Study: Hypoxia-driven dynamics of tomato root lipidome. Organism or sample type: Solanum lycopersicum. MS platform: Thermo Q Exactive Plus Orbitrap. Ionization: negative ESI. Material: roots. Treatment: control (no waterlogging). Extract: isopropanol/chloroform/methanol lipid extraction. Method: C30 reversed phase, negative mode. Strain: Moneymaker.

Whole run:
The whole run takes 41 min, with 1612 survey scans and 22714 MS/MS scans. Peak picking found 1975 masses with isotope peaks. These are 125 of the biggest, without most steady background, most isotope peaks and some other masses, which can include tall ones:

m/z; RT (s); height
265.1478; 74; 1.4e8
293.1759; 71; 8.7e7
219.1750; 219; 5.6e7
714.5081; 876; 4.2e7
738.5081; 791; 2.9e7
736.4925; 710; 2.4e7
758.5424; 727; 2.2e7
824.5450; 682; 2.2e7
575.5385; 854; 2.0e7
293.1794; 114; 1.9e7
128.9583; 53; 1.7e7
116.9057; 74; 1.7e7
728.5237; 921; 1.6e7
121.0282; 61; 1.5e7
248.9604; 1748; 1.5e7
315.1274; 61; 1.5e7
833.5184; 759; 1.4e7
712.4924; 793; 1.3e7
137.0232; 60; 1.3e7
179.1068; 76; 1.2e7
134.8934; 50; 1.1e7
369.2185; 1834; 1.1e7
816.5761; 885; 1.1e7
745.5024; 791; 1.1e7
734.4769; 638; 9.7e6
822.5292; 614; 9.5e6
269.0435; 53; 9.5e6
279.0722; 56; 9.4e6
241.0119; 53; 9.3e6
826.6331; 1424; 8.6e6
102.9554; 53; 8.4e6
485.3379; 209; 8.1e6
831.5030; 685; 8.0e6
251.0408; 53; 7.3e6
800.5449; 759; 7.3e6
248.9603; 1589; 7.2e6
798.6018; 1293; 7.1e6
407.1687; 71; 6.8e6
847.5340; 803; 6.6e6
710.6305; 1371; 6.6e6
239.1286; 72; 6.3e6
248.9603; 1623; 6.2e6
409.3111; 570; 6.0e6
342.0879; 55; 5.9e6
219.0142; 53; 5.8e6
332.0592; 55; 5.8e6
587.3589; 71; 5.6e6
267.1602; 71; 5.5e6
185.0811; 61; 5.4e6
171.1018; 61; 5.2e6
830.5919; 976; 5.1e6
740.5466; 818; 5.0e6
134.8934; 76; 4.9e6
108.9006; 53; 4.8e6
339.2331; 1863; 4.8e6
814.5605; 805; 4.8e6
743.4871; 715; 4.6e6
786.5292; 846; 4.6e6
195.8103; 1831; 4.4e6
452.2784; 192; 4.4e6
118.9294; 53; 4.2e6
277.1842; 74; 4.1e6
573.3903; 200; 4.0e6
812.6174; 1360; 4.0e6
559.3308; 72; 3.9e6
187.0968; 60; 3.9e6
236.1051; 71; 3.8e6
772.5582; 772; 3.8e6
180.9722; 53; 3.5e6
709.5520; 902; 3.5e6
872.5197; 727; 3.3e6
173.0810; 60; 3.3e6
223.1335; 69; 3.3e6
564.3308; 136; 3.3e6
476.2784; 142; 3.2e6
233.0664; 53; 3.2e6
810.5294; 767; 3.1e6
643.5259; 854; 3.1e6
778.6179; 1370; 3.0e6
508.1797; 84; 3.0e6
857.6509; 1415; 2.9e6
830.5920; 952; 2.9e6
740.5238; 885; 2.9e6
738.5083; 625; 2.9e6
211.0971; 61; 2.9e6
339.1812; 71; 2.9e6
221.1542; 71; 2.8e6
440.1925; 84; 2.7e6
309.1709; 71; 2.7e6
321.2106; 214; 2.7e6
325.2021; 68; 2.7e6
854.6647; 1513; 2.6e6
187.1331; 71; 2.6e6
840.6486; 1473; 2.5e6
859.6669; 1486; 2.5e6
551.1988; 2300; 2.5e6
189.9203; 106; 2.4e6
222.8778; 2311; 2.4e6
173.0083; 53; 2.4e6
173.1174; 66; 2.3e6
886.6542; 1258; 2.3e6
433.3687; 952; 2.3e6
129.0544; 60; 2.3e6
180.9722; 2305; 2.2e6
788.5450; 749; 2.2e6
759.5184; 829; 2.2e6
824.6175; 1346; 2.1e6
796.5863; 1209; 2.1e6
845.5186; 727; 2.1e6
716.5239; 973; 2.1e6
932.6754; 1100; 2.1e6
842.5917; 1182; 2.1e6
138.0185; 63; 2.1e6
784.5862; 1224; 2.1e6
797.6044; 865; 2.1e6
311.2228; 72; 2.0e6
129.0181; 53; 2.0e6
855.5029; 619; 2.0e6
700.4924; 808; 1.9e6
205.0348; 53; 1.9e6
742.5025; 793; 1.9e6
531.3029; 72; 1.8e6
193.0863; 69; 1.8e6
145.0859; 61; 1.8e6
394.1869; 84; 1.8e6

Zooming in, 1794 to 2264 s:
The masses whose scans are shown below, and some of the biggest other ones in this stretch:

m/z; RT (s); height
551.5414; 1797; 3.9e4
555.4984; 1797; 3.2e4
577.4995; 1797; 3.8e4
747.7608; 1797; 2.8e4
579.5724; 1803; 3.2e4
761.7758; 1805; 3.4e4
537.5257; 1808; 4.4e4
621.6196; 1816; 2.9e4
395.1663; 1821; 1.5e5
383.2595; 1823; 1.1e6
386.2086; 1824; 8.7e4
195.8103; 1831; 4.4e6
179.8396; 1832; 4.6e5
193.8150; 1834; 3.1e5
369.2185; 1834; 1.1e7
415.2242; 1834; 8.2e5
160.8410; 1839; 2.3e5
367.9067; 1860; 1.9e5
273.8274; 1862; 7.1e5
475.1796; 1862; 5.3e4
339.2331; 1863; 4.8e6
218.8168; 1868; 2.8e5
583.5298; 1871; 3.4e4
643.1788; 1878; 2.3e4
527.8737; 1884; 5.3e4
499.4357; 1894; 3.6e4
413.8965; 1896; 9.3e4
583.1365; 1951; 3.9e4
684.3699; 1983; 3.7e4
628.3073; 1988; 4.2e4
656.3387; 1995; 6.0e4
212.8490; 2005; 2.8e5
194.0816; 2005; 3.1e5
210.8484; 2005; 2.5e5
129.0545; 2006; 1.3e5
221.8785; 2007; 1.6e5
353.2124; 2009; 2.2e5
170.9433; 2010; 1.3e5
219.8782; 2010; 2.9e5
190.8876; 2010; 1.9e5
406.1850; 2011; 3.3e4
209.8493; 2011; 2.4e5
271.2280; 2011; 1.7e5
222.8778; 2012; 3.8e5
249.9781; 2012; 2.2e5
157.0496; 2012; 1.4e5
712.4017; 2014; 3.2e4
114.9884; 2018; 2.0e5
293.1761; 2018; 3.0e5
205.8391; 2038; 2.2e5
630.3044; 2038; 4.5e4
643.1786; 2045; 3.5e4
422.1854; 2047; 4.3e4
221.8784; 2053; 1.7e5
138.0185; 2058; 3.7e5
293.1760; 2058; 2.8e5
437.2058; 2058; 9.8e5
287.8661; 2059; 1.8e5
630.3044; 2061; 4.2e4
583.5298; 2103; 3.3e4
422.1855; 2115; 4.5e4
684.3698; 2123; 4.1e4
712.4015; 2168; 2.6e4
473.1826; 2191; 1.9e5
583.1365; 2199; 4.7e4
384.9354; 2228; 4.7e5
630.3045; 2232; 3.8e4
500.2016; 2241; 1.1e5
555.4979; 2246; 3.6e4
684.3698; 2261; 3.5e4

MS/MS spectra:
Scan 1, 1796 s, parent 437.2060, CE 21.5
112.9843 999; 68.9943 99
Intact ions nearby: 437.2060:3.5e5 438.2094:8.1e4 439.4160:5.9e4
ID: Ion formula probably C23H30N2NaO5-. This ion alone may not settle the call.

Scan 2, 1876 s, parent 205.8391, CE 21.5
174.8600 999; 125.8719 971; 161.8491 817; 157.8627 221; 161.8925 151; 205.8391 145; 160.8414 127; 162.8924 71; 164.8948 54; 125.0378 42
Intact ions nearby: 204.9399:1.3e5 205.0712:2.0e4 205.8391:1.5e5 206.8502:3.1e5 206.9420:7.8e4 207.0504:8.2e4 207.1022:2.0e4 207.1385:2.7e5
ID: Likely inorganic or metal-containing ion. Confidence 0.80.

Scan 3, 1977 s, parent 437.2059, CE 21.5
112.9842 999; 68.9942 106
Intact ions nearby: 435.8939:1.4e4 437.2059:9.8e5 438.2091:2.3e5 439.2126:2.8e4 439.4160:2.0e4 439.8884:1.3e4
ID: Ion formula probably C23H30N2NaO5-. This ion alone may not settle the call.

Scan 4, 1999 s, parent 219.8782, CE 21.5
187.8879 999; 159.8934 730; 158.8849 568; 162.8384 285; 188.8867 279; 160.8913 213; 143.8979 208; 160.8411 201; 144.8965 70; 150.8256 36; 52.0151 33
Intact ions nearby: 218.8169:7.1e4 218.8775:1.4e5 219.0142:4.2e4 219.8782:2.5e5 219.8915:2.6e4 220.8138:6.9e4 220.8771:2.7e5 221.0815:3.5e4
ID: Likely inorganic or metal-containing ion. Confidence 0.80.

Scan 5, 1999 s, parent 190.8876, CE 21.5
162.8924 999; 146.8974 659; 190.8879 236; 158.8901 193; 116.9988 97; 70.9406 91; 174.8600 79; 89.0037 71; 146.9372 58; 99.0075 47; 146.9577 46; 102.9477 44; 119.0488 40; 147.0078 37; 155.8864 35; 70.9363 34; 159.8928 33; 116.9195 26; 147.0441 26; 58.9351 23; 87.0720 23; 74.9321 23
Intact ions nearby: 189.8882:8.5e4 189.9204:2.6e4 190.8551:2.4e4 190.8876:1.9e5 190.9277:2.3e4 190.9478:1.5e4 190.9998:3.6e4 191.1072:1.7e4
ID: Likely inorganic or metal-containing ion. Confidence 0.80.

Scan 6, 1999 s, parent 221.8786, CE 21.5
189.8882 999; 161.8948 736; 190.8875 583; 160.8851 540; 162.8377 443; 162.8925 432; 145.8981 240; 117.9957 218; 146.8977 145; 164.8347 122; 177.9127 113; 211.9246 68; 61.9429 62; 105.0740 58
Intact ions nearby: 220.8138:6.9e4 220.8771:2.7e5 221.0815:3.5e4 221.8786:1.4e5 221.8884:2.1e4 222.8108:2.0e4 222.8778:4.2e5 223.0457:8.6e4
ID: Likely inorganic or metal-containing ion. Confidence 0.80.

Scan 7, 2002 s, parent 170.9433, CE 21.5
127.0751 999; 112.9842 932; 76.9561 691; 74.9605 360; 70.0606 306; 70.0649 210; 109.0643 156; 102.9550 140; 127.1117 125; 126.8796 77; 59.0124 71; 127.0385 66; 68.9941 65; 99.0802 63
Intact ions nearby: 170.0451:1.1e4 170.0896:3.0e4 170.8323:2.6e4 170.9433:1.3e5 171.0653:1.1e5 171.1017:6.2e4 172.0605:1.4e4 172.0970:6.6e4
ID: Likely inorganic or metal-containing ion. Confidence 0.80. The spectrum may be mixed.

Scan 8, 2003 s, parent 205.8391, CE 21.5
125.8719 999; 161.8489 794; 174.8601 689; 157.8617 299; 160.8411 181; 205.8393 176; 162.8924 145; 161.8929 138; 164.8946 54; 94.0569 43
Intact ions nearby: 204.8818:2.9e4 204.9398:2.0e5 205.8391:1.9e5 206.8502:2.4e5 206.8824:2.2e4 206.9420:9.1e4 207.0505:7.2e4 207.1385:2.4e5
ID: Likely inorganic or metal-containing ion. Confidence 0.80.

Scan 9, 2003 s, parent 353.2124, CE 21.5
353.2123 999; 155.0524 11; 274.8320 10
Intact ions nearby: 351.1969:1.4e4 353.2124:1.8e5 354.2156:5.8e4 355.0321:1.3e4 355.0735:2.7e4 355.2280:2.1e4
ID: Ion formula probably C23H29O3-. A better scan would help confirm this.

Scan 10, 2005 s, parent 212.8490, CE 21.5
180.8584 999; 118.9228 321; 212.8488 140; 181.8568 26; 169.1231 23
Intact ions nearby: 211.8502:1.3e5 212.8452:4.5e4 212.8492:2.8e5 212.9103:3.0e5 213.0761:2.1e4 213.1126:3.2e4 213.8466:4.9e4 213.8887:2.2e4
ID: Likely inorganic or metal-containing ion. Confidence 0.80. The spectrum may be mixed.

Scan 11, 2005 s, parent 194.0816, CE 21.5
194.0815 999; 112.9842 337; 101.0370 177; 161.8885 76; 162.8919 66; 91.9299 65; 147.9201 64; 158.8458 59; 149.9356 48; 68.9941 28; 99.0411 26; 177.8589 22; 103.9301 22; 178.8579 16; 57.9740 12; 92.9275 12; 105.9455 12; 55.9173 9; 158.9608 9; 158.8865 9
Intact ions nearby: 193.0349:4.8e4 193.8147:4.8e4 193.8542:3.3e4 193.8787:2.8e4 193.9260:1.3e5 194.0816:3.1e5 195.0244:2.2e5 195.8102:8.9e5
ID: Likely inorganic or metal-containing ion. A better scan would help confirm this. Confidence 0.78.

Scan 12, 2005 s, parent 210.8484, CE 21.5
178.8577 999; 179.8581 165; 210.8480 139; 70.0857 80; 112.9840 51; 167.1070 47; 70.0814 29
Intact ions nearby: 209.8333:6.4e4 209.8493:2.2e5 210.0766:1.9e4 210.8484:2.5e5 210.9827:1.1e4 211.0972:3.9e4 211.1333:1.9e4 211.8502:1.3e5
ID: Likely inorganic or metal-containing ion. Confidence 0.80.

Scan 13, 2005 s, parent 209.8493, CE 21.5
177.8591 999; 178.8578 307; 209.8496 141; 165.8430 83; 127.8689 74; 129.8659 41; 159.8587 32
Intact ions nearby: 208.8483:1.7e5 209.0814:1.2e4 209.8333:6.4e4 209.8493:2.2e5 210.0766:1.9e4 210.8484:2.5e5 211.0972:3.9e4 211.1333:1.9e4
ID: Likely inorganic or metal-containing ion. Confidence 0.80.

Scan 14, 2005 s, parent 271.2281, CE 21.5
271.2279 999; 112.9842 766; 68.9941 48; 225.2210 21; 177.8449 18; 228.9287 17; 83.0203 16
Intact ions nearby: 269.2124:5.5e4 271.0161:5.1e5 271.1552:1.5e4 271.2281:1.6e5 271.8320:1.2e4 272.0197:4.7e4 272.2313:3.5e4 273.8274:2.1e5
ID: Ion formula probably C16H31O3-. A better scan would help confirm this. The spectrum may be mixed.

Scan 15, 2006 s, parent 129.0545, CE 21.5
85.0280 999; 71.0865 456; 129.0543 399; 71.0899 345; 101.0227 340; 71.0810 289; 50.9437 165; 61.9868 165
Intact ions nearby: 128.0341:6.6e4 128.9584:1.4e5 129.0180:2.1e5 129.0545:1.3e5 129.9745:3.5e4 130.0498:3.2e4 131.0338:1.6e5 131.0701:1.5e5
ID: Mass differences fit C2H4 to 101.0227. The spectrum may be mixed.

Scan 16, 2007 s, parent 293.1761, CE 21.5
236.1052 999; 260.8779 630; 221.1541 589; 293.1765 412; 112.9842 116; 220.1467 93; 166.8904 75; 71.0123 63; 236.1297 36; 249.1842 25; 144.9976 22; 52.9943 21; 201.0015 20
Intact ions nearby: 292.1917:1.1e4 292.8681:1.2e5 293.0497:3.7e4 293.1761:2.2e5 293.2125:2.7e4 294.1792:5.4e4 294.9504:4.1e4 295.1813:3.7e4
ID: Likely formula C17H26O4 ([M-H]-, ion C17H25O4-). A better scan would help confirm this. Confidence 0.86.
Assigned peaks: 221.1541 = C14H21O2- loss of C3H4O2; 236.1052 = C13H16O4-•; 293.1765 = C17H25O4- precursor

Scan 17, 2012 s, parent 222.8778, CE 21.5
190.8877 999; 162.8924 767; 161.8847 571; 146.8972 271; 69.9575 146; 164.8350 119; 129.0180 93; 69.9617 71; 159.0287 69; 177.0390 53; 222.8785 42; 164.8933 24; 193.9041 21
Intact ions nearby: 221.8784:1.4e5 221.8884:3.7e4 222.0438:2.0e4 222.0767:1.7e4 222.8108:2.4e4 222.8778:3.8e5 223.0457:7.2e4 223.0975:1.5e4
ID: Likely inorganic or metal-containing ion. Confidence 0.80.

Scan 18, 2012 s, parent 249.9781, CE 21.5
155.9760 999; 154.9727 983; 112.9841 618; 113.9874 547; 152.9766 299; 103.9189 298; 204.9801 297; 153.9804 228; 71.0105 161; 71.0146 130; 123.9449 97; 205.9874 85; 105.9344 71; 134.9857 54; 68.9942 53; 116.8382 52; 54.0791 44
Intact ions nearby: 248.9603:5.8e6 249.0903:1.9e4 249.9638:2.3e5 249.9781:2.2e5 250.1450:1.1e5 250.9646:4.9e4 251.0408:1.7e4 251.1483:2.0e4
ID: Likely inorganic or metal-containing ion. Confidence 0.80. The spectrum may be mixed.

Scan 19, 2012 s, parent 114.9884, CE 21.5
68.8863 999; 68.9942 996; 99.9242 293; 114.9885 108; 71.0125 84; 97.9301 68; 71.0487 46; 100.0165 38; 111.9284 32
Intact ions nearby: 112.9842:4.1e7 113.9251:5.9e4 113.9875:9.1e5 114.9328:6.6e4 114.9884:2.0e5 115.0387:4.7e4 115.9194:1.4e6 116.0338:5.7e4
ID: Likely inorganic or metal-containing ion. A better scan would help confirm this. Confidence 0.78.

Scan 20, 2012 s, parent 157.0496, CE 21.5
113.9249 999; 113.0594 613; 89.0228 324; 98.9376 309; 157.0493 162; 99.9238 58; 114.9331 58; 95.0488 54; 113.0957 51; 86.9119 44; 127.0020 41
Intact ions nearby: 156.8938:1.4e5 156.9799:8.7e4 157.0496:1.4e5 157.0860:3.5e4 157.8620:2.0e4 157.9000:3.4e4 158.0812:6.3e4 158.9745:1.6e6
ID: Likely inorganic or metal-containing ion. A better scan would help confirm this. Confidence 0.78. The spectrum may be mixed.

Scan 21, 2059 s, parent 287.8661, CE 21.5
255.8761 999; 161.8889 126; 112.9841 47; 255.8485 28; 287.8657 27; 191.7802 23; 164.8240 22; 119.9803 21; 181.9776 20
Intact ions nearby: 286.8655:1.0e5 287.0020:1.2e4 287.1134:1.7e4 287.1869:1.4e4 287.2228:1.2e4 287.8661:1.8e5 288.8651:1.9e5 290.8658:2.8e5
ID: Likely inorganic or metal-containing ion. A better scan would help confirm this. Confidence 0.78.

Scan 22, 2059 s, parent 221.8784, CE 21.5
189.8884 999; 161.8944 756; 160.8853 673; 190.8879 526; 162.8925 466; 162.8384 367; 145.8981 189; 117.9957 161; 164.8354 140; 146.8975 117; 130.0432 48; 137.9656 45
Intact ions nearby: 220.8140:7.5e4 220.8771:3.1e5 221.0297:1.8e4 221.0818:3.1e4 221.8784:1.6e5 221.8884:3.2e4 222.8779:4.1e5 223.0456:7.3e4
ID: Likely inorganic or metal-containing ion. Confidence 0.80.

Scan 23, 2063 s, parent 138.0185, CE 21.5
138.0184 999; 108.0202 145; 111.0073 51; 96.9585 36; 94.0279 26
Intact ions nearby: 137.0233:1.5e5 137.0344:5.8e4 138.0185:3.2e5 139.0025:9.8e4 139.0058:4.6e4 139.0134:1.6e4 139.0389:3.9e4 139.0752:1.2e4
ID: Likely inorganic or metal-containing ion. A better scan would help confirm this. Confidence 0.78.

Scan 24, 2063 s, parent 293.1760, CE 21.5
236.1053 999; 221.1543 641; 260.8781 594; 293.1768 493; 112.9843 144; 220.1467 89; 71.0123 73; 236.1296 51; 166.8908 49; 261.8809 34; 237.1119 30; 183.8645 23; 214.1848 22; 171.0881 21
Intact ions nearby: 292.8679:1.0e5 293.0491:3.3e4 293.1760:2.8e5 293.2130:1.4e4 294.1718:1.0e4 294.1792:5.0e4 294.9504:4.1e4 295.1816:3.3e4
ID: Likely formula C17H26O4 ([M-H]-, ion C17H25O4-). A better scan would help confirm this. Confidence 0.86.
Assigned peaks: 221.1543 = C14H21O2- loss of C3H4O2; 236.1053 = C13H16O4-•; 293.1768 = C17H25O4- precursor

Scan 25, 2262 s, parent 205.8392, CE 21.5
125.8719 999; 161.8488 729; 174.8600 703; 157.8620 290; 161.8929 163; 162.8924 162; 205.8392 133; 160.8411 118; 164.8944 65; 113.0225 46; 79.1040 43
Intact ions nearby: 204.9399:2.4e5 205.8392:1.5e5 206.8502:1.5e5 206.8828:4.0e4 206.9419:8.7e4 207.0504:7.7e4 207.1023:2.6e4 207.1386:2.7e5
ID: Likely inorganic or metal-containing ion. Confidence 0.80.

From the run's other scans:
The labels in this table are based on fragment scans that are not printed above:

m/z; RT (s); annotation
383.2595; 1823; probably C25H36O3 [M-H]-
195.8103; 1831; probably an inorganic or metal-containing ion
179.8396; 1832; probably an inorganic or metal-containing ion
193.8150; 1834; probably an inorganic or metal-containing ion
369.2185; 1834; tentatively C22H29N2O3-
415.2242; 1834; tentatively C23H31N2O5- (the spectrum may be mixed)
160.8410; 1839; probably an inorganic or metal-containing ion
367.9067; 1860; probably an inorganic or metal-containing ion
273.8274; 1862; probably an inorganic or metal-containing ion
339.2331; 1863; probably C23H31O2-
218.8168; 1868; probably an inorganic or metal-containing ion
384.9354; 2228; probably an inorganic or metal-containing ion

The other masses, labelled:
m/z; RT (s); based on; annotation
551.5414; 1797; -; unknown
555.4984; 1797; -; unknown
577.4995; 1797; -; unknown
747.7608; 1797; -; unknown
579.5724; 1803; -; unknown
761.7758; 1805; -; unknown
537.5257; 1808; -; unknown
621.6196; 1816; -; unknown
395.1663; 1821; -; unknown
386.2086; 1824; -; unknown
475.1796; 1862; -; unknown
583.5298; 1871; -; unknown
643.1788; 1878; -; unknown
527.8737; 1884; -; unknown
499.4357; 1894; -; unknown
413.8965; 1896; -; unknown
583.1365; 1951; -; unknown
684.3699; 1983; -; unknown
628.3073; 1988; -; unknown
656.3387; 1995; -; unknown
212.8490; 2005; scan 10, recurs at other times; probably an inorganic or metal-containing ion (perhaps background, or a peak's tail)
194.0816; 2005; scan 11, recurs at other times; probably an inorganic or metal-containing ion (perhaps background, or a peak's tail)
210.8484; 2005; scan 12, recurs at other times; probably an inorganic or metal-containing ion (perhaps background, or a peak's tail)
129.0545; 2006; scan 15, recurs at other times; unknown (perhaps background, or a peak's tail)
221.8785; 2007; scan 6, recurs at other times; probably an inorganic or metal-containing ion (perhaps background, or a peak's tail)
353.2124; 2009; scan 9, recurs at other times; tentatively C23H29O3- (perhaps background, or a peak's tail)
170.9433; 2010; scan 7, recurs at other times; probably an inorganic or metal-containing ion (perhaps background, or a peak's tail)
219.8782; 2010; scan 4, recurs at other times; probably an inorganic or metal-containing ion (perhaps background, or a peak's tail)
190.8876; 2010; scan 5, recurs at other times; probably an inorganic or metal-containing ion (perhaps background, or a peak's tail)
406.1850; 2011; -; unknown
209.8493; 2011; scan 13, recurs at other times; probably an inorganic or metal-containing ion (perhaps background, or a peak's tail)
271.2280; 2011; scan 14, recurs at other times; tentatively C16H31O3- (the spectrum may be mixed) (perhaps background, or a peak's tail)
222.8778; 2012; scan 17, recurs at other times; probably an inorganic or metal-containing ion (perhaps background, or a peak's tail)
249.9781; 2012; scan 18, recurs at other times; probably an inorganic or metal-containing ion (perhaps background, or a peak's tail)
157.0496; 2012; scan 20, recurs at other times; probably an inorganic or metal-containing ion (perhaps background, or a peak's tail)
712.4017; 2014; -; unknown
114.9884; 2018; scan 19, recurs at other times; probably an inorganic or metal-containing ion (perhaps background, or a peak's tail)
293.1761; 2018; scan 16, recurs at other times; probably C17H26O4 [M-H]- (perhaps background, or a peak's tail)
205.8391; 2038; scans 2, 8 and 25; probably an inorganic or metal-containing ion
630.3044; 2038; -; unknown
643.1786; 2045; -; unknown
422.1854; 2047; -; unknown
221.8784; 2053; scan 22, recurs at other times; probably an inorganic or metal-containing ion (perhaps background, or a peak's tail)
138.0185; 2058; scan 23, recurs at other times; probably an inorganic or metal-containing ion (perhaps background, or a peak's tail)
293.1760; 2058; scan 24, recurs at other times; probably C17H26O4 [M-H]- (perhaps background, or a peak's tail)
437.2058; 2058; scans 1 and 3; tentatively C23H30N2NaO5-
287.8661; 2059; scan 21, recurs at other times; probably an inorganic or metal-containing ion (perhaps background, or a peak's tail)
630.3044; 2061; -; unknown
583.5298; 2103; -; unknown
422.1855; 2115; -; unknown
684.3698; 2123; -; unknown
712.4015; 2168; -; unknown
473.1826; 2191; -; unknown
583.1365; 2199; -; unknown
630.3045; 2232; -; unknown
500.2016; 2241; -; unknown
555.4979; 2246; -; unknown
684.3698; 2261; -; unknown